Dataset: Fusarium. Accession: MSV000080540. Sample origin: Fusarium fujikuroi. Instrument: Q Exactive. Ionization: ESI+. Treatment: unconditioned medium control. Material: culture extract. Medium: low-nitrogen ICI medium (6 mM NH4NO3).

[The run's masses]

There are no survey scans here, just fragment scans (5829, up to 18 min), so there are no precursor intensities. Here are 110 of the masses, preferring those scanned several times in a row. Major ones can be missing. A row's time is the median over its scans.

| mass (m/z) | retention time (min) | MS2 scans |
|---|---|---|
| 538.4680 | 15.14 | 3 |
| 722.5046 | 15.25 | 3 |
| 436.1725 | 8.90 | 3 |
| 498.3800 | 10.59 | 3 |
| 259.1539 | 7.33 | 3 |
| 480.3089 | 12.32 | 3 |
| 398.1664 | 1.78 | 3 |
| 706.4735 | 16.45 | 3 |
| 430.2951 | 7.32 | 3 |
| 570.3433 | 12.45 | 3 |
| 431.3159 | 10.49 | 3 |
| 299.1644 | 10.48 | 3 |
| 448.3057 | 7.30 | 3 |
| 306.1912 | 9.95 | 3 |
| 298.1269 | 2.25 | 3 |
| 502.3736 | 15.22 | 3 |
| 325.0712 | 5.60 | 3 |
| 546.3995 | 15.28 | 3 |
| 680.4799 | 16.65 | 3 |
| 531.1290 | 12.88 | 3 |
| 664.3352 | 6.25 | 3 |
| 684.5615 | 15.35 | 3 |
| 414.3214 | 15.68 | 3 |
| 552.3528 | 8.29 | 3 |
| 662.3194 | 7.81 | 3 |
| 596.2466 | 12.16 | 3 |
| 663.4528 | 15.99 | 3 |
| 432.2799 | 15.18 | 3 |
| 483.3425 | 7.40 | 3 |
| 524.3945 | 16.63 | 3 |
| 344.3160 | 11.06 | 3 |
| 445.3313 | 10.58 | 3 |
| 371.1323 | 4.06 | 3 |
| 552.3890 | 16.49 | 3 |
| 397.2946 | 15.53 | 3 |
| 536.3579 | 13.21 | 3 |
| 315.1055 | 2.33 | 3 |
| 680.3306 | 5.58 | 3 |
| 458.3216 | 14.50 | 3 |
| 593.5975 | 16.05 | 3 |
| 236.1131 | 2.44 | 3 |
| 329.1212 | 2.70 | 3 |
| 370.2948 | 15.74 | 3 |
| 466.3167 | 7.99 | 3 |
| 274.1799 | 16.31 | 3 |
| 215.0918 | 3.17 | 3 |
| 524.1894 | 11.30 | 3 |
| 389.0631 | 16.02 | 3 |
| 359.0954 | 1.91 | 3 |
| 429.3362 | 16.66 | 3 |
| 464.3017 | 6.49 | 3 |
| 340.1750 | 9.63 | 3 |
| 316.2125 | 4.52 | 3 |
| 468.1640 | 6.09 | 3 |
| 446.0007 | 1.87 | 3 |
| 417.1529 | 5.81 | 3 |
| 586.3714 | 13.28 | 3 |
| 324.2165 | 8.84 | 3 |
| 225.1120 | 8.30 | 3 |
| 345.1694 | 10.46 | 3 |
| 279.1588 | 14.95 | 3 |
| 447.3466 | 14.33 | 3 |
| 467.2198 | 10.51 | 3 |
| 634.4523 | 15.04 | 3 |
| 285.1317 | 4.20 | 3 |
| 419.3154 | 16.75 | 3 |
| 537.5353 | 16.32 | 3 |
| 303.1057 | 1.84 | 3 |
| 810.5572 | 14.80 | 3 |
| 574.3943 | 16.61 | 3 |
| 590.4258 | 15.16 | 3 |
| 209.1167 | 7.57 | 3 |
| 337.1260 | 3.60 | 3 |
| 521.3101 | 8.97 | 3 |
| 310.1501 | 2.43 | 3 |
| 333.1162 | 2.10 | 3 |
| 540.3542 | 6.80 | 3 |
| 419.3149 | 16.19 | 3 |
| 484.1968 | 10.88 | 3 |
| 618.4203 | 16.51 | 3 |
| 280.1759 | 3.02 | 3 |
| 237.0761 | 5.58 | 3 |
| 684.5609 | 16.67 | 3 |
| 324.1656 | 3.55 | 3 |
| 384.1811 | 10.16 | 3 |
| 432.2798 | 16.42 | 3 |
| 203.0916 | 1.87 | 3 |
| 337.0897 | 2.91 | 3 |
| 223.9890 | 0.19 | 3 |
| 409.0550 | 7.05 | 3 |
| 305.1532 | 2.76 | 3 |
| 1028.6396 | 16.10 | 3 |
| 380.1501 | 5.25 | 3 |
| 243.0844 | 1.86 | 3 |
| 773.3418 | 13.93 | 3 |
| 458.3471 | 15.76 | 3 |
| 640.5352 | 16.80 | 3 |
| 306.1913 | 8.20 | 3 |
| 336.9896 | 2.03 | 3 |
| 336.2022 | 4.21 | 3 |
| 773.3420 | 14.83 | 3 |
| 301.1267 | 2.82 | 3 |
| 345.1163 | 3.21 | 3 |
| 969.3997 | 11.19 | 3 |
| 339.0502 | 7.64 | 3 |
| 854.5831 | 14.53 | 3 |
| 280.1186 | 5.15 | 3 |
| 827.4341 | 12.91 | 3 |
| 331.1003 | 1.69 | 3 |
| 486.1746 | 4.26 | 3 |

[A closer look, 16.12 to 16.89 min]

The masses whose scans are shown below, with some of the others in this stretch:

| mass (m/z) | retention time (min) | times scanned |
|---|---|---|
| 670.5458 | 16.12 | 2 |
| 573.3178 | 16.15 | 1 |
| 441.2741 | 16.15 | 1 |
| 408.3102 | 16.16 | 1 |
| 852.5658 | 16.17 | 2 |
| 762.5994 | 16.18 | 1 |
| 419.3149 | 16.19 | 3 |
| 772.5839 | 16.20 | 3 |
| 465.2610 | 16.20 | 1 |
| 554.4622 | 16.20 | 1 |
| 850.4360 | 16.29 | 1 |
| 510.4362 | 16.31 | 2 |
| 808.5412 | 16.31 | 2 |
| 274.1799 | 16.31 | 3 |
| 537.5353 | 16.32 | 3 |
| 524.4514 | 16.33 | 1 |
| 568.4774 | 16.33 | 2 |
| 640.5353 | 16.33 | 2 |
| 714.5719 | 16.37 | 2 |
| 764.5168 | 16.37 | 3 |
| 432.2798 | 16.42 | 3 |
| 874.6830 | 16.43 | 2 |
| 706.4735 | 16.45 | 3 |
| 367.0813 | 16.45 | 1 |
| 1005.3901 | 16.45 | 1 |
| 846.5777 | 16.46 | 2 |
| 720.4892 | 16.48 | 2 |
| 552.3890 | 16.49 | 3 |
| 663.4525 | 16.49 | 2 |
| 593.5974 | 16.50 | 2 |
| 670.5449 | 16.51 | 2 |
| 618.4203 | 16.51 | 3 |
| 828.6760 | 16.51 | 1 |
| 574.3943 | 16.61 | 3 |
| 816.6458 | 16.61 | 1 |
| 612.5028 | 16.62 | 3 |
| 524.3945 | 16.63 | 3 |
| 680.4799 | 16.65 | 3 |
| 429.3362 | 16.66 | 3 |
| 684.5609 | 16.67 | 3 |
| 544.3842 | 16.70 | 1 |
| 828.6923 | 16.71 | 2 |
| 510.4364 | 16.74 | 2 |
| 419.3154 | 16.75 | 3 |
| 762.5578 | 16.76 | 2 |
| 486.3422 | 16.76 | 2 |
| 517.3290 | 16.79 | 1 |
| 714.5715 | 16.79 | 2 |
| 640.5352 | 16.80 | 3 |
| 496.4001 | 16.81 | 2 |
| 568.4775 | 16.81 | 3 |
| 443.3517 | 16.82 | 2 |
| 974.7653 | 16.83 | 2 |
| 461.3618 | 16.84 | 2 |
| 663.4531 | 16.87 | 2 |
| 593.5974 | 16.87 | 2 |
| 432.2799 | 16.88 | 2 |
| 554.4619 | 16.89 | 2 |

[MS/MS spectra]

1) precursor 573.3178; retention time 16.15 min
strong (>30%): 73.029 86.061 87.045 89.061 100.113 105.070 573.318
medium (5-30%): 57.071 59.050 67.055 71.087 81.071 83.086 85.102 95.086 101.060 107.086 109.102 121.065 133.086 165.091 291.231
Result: Likely formula C34H46O6 ([M+Na]+, ion C34H46NaO6+). This ion alone may not settle the call.
Peak assignments: m/z 57.071 C4H9+ | m/z 59.050 C3H7O+ | m/z 67.055 C5H7+ | m/z 71.087 C5H11+ | m/z 73.029 C3H5O2+ | m/z 81.071 C6H9+ | m/z 83.086 C6H11+ | m/z 85.102 C6H13+ | m/z 87.045 C4H7O2+ | m/z 95.086 C7H11+ | m/z 101.060 C5H9O2+ | m/z 105.070 C8H9+ | m/z 107.086 C8H11+ | m/z 109.102 C8H13+ | m/z 121.065 C8H9O+ | m/z 165.091 C10H13O2+ | m/z 291.231 C17H32NaO2+ | m/z 573.318 C34H46NaO6+ precursor

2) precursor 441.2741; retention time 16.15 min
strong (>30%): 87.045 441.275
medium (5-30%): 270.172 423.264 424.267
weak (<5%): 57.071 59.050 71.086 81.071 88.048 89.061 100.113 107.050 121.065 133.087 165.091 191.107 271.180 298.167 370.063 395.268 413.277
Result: Ion C26H37N2O4+; neutral C26H36N2O4, RDBE 10; structure open.
Peak assignments: m/z 57.071 C4H9+ | m/z 71.086 C5H11+ | m/z 87.045 C4H7O2+ | m/z 100.113 C6H14N+ | m/z 107.050 C7H7O+ | m/z 270.172 C17H22N2O+• | m/z 423.264 C26H35N2O3+ | m/z 441.275 C26H37N2O4+ precursor

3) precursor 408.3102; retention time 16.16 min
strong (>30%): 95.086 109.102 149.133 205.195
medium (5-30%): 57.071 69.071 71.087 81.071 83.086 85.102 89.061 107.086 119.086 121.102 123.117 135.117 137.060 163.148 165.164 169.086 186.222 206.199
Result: Likely formula C24H38O4 ([M+NH4]+, ion C24H42NO4+).
Peak assignments: m/z 57.071 C4H9+ | m/z 69.071 C5H9+ | m/z 71.087 C5H11+ | m/z 81.071 C6H9+ | m/z 83.086 C6H11+ | m/z 85.102 C6H13+ | m/z 95.086 C7H11+ | m/z 107.086 C8H11+ | m/z 109.102 C8H13+ | m/z 119.086 C9H11+ | m/z 121.102 C9H13+ | m/z 123.117 C9H15+ | m/z 135.117 C10H15+ | m/z 137.060 C8H9O2+ | m/z 149.133 C11H17+ | m/z 163.148 C12H19+ | m/z 165.164 C12H21+ | m/z 169.086 C9H13O3+ | m/z 186.222 C12H28N+ | m/z 205.195 C15H25+

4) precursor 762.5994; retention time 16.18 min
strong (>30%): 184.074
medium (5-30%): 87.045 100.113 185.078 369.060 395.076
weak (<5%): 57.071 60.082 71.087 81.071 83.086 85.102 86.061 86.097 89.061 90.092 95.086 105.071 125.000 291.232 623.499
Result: phosphatidylcholine; PC 34:0; C42H84NO8P; [M+H]+.
Peak assignments: m/z 86.097 C5H12N+ | m/z 87.045 C4H7O2+ | m/z 100.113 C6H14N+ | m/z 184.074 C5H15NO4P+

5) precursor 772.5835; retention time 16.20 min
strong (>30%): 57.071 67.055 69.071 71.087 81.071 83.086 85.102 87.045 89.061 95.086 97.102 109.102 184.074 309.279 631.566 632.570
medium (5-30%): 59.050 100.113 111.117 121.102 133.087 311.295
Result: Composition C43H83NO8P+; not identified further. Likely class: Glycerophospholipids.
Peak assignments: m/z 57.071 C4H9+ | m/z 59.050 C3H7O+ | m/z 67.055 C5H7+ | m/z 69.071 C5H9+ | m/z 71.087 C5H11+ | m/z 81.071 C6H9+ | m/z 83.086 C6H11+ | m/z 85.102 C6H13+ | m/z 87.045 C4H7O2+ | m/z 95.086 C7H11+ | m/z 97.102 C7H13+ | m/z 100.113 C6H14N+ | m/z 109.102 C8H13+ | m/z 111.117 C8H15+ | m/z 121.102 C9H13+ | m/z 184.074 C5H15NO4P+ | m/z 309.279 C20H37O2+ | m/z 311.295 C20H39O2+ | m/z 631.566 C41H75O4+

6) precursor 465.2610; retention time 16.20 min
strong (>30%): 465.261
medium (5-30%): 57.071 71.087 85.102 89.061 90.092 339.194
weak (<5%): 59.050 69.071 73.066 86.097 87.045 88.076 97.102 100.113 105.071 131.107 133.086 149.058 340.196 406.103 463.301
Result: Small ions: 131.107 C7H15O2+, 105.071 C8H9+, 100.113 C6H14N+, 97.102 C7H13+, 90.092 C4H12NO+, 89.061 C4H9O2+, 87.045 C4H7O2+, 85.102 C6H13+, 73.066 C4H9O+, 71.087 C5H11+.

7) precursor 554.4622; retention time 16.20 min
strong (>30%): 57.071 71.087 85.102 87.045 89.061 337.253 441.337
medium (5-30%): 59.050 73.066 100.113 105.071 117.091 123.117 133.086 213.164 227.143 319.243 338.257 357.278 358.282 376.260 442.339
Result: Likely formula C29H60O8 ([M+NH4]+, ion C29H64NO8+).
Peak assignments: m/z 57.071 C4H9+ | m/z 59.050 C3H7O+ | m/z 71.087 C5H11+ | m/z 73.066 C4H9O+ | m/z 85.102 C6H13+ | m/z 87.045 C4H7O2+ | m/z 105.071 C8H9+ | m/z 117.091 C6H13O2+ | m/z 123.117 C9H15+ | m/z 213.164 C16H21+ | m/z 227.143 C16H19O+
Ranked candidates for C29H60O8 [M+NH4]+: CCCCCCCCCCCCCCCOCCOCCOCCOCCOCCOCCOCCO: 29% | CCCCCCCCOCCOCCOCCOCCOCCOCCOCCOCCCCCCC: 4% | CCCCCCCCCCCCOCCOCCOCCOCCOCCCCCOCCOCCO: 4% | other: 63%

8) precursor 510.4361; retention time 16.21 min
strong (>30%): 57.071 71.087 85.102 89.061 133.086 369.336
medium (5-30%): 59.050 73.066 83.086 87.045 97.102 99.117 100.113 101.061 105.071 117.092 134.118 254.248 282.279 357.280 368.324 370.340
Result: Composition C27H60NO7+; not identified further.
Peak assignments: m/z 57.071 C4H9+ | m/z 59.050 C3H7O+ | m/z 71.087 C5H11+ | m/z 73.066 C4H9O+ | m/z 83.086 C6H11+ | m/z 85.102 C6H13+ | m/z 87.045 C4H7O2+ | m/z 97.102 C7H13+ | m/z 99.117 C7H15+ | m/z 101.061 C5H9O2+ | m/z 105.071 C8H9+ | m/z 117.092 C6H13O2+ | m/z 254.248 C16H32NO+

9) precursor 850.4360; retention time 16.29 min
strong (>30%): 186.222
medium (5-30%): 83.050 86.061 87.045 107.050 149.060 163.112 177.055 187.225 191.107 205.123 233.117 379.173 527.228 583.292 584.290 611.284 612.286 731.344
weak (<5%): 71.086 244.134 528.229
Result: Small ions: 107.050 C7H7O+, 87.045 C4H7O2+, 86.061 C4H8NO+, 83.050 C5H7O+.

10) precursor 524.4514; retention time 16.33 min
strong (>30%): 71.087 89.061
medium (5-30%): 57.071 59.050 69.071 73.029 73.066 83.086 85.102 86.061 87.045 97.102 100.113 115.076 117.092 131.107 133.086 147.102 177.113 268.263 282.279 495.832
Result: Likely formula C28H58O7 ([M+NH4]+, ion C28H62NO7+). Likely class: Organooxygen compounds.
Peak assignments: m/z 57.071 C4H9+ | m/z 59.050 C3H7O+ | m/z 69.071 C5H9+ | m/z 71.087 C5H11+ | m/z 73.029 C3H5O2+ | m/z 73.066 C4H9O+ | m/z 83.086 C6H11+ | m/z 85.102 C6H13+ | m/z 87.045 C4H7O2+ | m/z 97.102 C7H13+ | m/z 115.076 C6H11O2+ | m/z 117.092 C6H13O2+ | m/z 131.107 C7H15O2+ | m/z 147.102 C7H15O3+ | m/z 268.263 C17H34NO+ | m/z 282.279 C18H36NO+
Ranked candidates for C28H58O7 [M+NH4]+: CCCCCCCCCCCCOCC(C)OCC(C)OCC(C)OCC(C)OCCOCCO: 16% | other: 84%

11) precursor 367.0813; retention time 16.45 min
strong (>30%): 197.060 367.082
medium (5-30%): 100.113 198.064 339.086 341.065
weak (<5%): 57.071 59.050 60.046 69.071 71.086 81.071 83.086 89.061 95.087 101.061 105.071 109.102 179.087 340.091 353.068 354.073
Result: Ion formula probably C20H15O7+.
Peak assignments: m/z 179.087 C14H11+ | m/z 197.060 C13H9O2+ | m/z 341.065 C18H13O7+ | m/z 353.068 C19H13O7+ | m/z 354.073 C19H14O7+• | m/z 367.082 C20H15O7+ precursor

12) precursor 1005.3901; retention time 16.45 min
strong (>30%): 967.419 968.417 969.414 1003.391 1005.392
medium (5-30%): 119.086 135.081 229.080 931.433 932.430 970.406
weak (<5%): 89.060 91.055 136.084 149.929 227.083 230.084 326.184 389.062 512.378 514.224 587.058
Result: Neutral losses: HCl to 969.414. Small ions: 135.081 C9H11O+, 119.086 C9H11+, 91.055 C7H7+, 89.060 C4H9O2+.

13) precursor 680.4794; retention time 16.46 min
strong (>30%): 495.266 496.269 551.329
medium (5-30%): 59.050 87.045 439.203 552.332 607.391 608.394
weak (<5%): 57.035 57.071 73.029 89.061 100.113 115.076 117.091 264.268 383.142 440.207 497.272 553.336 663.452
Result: Likely Tris(2,4-di-tert-butylphenyl)phosphate, CC(C)(C)c1ccc(OP(=O)(Oc2ccc(C(C)(C)C)cc2C(C)(C)C)Oc2ccc(C(C)(C)C)cc2C(C)(C)C)c(C(C)(C)C)c1 (C42H63O4P, [M+NH4]+). Likely class: Organic phosphoric acids and derivatives.
Peak assignments: m/z 59.050 C3H7O+ | m/z 439.203 C26H32O4P+ | m/z 495.266 C30H40O4P+ | m/z 551.329 C34H48O4P+ | m/z 607.391 C38H56O4P+
Ranked candidates for C42H63O4P [M+NH4]+: Tris(2,4-di-tert-butylphenyl)phosphate, CC(C)(C)c1ccc(OP(=O)(Oc2ccc(C(C)(C)C)cc2C(C)(C)C)Oc2ccc(C(C)(C)C)cc2C(C)(C)C)c(C(C)(C)C)c1: 78% | other: 22%

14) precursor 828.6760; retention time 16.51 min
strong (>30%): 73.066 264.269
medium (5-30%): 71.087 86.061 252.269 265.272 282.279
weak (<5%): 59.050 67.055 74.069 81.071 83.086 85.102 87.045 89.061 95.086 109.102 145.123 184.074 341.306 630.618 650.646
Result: Small ions: 86.061 C4H8NO+, 73.066 C4H9O+.

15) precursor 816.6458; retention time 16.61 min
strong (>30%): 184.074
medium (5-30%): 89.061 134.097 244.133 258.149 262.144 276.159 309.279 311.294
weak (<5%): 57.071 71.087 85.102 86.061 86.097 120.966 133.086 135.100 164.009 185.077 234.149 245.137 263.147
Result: phosphatidylcholine; PC 38:1; C46H90NO8P; [M+H]+.
Peak assignments: m/z 86.097 C5H12N+ | m/z 134.097 C9H12N+ | m/z 184.074 C5H15NO4P+ | m/z 234.149 C14H20NO2+ | m/z 244.133 C15H18NO2+ | m/z 258.149 C16H20NO2+ | m/z 262.144 C15H20NO3+ | m/z 276.159 C16H22NO3+ | m/z 309.279 C20H37O2+ | m/z 311.294 C20H39O2+

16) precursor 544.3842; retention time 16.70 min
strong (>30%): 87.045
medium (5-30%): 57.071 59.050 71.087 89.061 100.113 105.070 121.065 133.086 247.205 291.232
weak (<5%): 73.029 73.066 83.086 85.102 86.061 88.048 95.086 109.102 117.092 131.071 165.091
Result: [M+NH4]+ of C29H50O8; best candidate, uncertain: CCCCCCCCCc1ccc(OCCOCCOCCOCCOCCOCCOC(C)=O)cc1.
Peak assignments: m/z 57.071 C4H9+ | m/z 59.050 C3H7O+ | m/z 71.087 C5H11+ | m/z 73.029 C3H5O2+ | m/z 85.102 C6H13+ | m/z 87.045 C4H7O2+ | m/z 105.070 C8H9+ | m/z 121.065 C8H9O+ | m/z 247.205 C17H27O+ | m/z 291.232 C19H31O2+
Ranked candidates for C29H50O8 [M+NH4]+: CCCCCCCCCc1ccc(OCCOCCOCCOCCOCCOCCOC(C)=O)cc1: 66% | CCCCCCCCCc1ccc(OCCOCCOCCOCCOCCOCCOCC=O)cc1: 3% | other: 31%

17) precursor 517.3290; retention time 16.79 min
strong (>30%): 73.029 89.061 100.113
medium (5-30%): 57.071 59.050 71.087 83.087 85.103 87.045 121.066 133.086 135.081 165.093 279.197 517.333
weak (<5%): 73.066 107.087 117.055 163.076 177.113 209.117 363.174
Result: Likely formula C29H50O5 ([M+K]+, ion C29H50KO5+). Likely class: Steroids and steroid derivatives. This ion alone may not settle the call.
Peak assignments: m/z 71.087 C5H11+ | m/z 73.029 C3H5O2+ | m/z 83.087 C6H11+ | m/z 87.045 C4H7O2+ | m/z 121.066 C8H9O+ | m/z 135.081 C9H11O+ | m/z 165.093 C10H13O2+ | m/z 279.197 C17H27O3+ | m/z 517.333 C29H50KO5+ precursor

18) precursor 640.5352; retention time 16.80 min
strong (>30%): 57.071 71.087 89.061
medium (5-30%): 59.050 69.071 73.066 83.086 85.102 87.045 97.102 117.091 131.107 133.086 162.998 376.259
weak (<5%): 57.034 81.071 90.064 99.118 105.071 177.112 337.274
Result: Likely formula C34H70O9 ([M+NH4]+, ion C34H74NO9+).
Peak assignments: m/z 57.071 C4H9+ | m/z 59.050 C3H7O+ | m/z 69.071 C5H9+ | m/z 71.087 C5H11+ | m/z 73.066 C4H9O+ | m/z 81.071 C6H9+ | m/z 83.086 C6H11+ | m/z 85.102 C6H13+ | m/z 87.045 C4H7O2+ | m/z 97.102 C7H13+ | m/z 99.118 C7H15+ | m/z 105.071 C8H9+ | m/z 117.091 C6H13O2+ | m/z 131.107 C7H15O2+
Ranked candidates for C34H70O9 [M+NH4]+: CCCCCCCCCCCCCCCCCCOCCOCCOCCOCCOCCOCCOCCOCCO: 7% | CCCCCCCCCCCCCOCC(C)OCC(C)OCC(C)OCC(C)OCC(C)OCCOCCOCCO: 5% | CCCCCCCCCCCCCCOCC(C)OCC(C)OCC(C)OCC(C)OCCOCCOCCOCCO: 4% | CCCCCCCCCCCCOCC(C)OCC(C)OCC(C)OCC(C)OCC(C)OCC(C)OCCOCCO: 4% | other: 80%

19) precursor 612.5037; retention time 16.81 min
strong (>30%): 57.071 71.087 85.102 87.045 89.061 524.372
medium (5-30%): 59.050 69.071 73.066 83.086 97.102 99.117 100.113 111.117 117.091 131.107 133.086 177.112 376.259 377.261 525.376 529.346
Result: [M+NH4]+ of C32H66O9; a weak lead is CCCCCCCCCCCCCCCCOCCOCCOCCOCCOCCOCCOCCOCCO or something close to it. Likely class: Organooxygen compounds.
Peak assignments: m/z 57.071 C4H9+ | m/z 59.050 C3H7O+ | m/z 69.071 C5H9+ | m/z 71.087 C5H11+ | m/z 73.066 C4H9O+ | m/z 83.086 C6H11+ | m/z 85.102 C6H13+ | m/z 87.045 C4H7O2+ | m/z 97.102 C7H13+ | m/z 99.117 C7H15+ | m/z 111.117 C8H15+ | m/z 117.091 C6H13O2+ | m/z 131.107 C7H15O2+
Ranked candidates for C32H66O9 [M+NH4]+: CCCCCCCCCCCCCCCCOCCOCCOCCOCCOCCOCCOCCOCCO: 24% | CCCCCCCCCCCCCCOCC(C)OCC(C)OCCOCCOCCOCCOCCOCCO: 8% | CCCCCCCCCCCCCCCOCC(C)OCCOCCOCCOCCOCCOCCOCCO: 3% | other: 65%

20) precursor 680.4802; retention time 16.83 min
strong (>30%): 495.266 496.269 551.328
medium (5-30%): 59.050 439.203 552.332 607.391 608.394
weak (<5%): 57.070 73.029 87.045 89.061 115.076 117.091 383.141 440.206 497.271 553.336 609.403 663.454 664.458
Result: Likely Tris(2,4-di-tert-butylphenyl)phosphate, CC(C)(C)c1ccc(OP(=O)(Oc2ccc(C(C)(C)C)cc2C(C)(C)C)Oc2ccc(C(C)(C)C)cc2C(C)(C)C)c(C(C)(C)C)c1 (C42H63O4P, [M+NH4]+).
Peak assignments: m/z 59.050 C3H7O+ | m/z 439.203 C26H32O4P+ | m/z 495.266 C30H40O4P+ | m/z 551.328 C34H48O4P+ | m/z 607.391 C38H56O4P+
Ranked candidates for C42H63O4P [M+NH4]+: Tris(2,4-di-tert-butylphenyl)phosphate, CC(C)(C)c1ccc(OP(=O)(Oc2ccc(C(C)(C)C)cc2C(C)(C)C)Oc2ccc(C(C)(C)C)cc2C(C)(C)C)c(C(C)(C)C)c1: 79% | other: 21%

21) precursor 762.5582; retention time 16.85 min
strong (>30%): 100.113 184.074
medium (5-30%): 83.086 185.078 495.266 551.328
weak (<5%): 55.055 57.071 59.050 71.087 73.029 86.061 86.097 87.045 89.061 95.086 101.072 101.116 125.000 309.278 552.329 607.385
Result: Small ions: 100.113 C6H14N+, 83.086 C6H11+.

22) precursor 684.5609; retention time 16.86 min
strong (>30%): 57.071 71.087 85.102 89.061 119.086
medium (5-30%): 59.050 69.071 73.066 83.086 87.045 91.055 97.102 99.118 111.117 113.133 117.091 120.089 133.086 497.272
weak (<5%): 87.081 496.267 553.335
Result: Likely formula C36H74O10 ([M+NH4]+, ion C36H78NO10+). Likely class: Organooxygen compounds.
Peak assignments: m/z 57.071 C4H9+ | m/z 59.050 C3H7O+ | m/z 69.071 C5H9+ | m/z 71.087 C5H11+ | m/z 73.066 C4H9O+ | m/z 83.086 C6H11+ | m/z 85.102 C6H13+ | m/z 87.045 C4H7O2+ | m/z 91.055 C7H7+ | m/z 97.102 C7H13+ | m/z 99.118 C7H15+ | m/z 111.117 C8H15+ | m/z 113.133 C8H17+ | m/z 117.091 C6H13O2+ | m/z 119.086 C9H11+
Ranked candidates for C36H74O10 [M+NH4]+: CCCCCCCCCCCCOCC(C)OCC(C)OCC(C)OCC(C)OCC(C)OCC(C)OCCOCCOCCO: 23% | CCCCCCCCCCCCCCCCCCOCCOCCOCCOCCOCCOCCOCCOCCOCCO: 6% | CCCCCCCCCCCCCCOCC(C)OCC(C)OCC(C)OCC(C)OCCOCCOCCOCCOCCO: 4% | other: 67%

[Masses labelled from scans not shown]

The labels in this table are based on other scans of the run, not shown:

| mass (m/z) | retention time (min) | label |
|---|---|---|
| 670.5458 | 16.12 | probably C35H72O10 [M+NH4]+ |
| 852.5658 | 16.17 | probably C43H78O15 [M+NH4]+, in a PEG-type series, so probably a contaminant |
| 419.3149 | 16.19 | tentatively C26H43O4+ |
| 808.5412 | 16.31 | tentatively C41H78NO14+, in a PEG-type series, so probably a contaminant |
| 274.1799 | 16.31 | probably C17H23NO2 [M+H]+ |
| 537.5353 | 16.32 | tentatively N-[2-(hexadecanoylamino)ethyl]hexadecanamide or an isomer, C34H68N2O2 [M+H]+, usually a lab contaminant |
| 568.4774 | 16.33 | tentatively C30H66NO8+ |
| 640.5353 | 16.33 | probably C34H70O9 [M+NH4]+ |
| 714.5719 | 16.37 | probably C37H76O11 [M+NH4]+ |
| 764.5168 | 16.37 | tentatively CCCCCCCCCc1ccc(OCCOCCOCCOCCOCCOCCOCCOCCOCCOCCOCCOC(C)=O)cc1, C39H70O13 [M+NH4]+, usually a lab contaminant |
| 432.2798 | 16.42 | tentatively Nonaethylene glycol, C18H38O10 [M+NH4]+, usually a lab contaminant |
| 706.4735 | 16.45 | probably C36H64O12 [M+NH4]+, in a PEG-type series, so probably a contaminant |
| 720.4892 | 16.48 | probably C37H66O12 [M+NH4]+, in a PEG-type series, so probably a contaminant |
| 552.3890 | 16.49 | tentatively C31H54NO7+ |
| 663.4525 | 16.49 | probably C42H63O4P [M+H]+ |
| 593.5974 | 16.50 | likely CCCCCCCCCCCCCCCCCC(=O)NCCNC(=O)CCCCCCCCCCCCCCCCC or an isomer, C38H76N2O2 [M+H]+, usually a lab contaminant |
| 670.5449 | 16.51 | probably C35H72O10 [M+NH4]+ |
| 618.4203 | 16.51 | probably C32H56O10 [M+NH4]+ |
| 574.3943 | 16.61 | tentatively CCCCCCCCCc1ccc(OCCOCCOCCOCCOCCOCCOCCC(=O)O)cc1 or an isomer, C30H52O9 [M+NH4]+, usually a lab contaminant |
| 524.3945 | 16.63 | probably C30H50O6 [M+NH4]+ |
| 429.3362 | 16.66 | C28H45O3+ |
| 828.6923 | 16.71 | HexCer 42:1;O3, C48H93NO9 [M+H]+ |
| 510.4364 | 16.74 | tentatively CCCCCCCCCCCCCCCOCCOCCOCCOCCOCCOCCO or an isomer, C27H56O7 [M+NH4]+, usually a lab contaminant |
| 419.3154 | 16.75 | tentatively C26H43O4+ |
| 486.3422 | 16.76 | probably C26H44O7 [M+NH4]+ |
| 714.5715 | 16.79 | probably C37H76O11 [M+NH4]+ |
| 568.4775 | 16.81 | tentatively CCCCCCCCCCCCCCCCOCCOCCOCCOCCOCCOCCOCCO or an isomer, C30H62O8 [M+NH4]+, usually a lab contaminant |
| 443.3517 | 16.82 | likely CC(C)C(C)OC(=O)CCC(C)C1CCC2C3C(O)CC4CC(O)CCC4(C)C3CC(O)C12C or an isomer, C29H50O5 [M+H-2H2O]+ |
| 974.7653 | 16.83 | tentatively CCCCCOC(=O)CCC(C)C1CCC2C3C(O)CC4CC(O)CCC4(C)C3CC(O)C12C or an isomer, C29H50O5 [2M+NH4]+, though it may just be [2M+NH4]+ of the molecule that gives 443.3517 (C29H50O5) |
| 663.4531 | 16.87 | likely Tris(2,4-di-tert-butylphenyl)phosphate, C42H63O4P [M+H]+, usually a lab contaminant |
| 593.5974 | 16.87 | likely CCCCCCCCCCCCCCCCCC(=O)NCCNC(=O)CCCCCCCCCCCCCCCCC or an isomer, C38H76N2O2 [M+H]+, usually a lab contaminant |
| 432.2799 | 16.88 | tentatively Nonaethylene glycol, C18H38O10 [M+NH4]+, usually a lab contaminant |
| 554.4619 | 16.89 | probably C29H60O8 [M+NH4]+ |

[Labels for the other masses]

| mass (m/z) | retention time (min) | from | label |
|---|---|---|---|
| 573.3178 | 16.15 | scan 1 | probably C34H46O6 [M+Na]+ |
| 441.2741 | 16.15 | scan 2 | C26H37N2O4+ |
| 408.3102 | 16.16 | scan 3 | probably C24H38O4 [M+NH4]+ |
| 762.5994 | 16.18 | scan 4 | PC 34:0, C42H84NO8P [M+H]+ |
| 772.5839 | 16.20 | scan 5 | C43H83NO8P+ |
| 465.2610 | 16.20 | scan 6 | no label |
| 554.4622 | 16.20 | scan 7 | probably C29H60O8 [M+NH4]+ |
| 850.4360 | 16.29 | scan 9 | no label |
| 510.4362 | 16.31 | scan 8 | C27H60NO7+ |
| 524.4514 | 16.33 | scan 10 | probably C28H58O7 [M+NH4]+ |
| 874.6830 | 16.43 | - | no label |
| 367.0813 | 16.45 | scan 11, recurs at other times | tentatively C20H15O7+ (perhaps background, or a peak's tail) |
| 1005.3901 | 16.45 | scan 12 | no label |
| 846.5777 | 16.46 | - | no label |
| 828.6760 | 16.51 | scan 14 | no label |
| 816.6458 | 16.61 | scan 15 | PC 38:1, C46H90NO8P [M+H]+ |
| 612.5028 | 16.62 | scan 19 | tentatively CCCCCCCCCCCCCCCCOCCOCCOCCOCCOCCOCCOCCOCCO or an isomer, C32H66O9 [M+NH4]+, usually a lab contaminant |
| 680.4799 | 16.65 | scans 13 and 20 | likely Tris(2,4-di-tert-butylphenyl)phosphate, C42H63O4P [M+NH4]+, usually a lab contaminant |
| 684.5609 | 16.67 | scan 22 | probably C36H74O10 [M+NH4]+ |
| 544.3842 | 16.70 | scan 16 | tentatively CCCCCCCCCc1ccc(OCCOCCOCCOCCOCCOCCOC(C)=O)cc1, C29H50O8 [M+NH4]+, usually a lab contaminant |
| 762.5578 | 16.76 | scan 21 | no label |
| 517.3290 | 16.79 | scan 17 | probably C29H50O5 [M+K]+ |
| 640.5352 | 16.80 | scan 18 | probably C34H70O9 [M+NH4]+ |
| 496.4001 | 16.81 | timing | probably [M+NH4]+ of the molecule that gives 443.3517 (C29H50O5) |
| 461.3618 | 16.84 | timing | probably [M+H-H2O]+ of the molecule that gives 443.3517 (C29H50O5) |

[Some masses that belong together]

- At 16.82 min, 3 masses probably come from one molecule, likely CC(C)C(C)OC(=O)CCC(C)C1CCC2C3C(O)CC4CC(O)CCC4(C)C3CC(O)C12C or an isomer (C29H50O5): 443.3517 [M+H-2H2O]+, 496.4001 [M+NH4]+ and 461.3618 [M+H-H2O]+.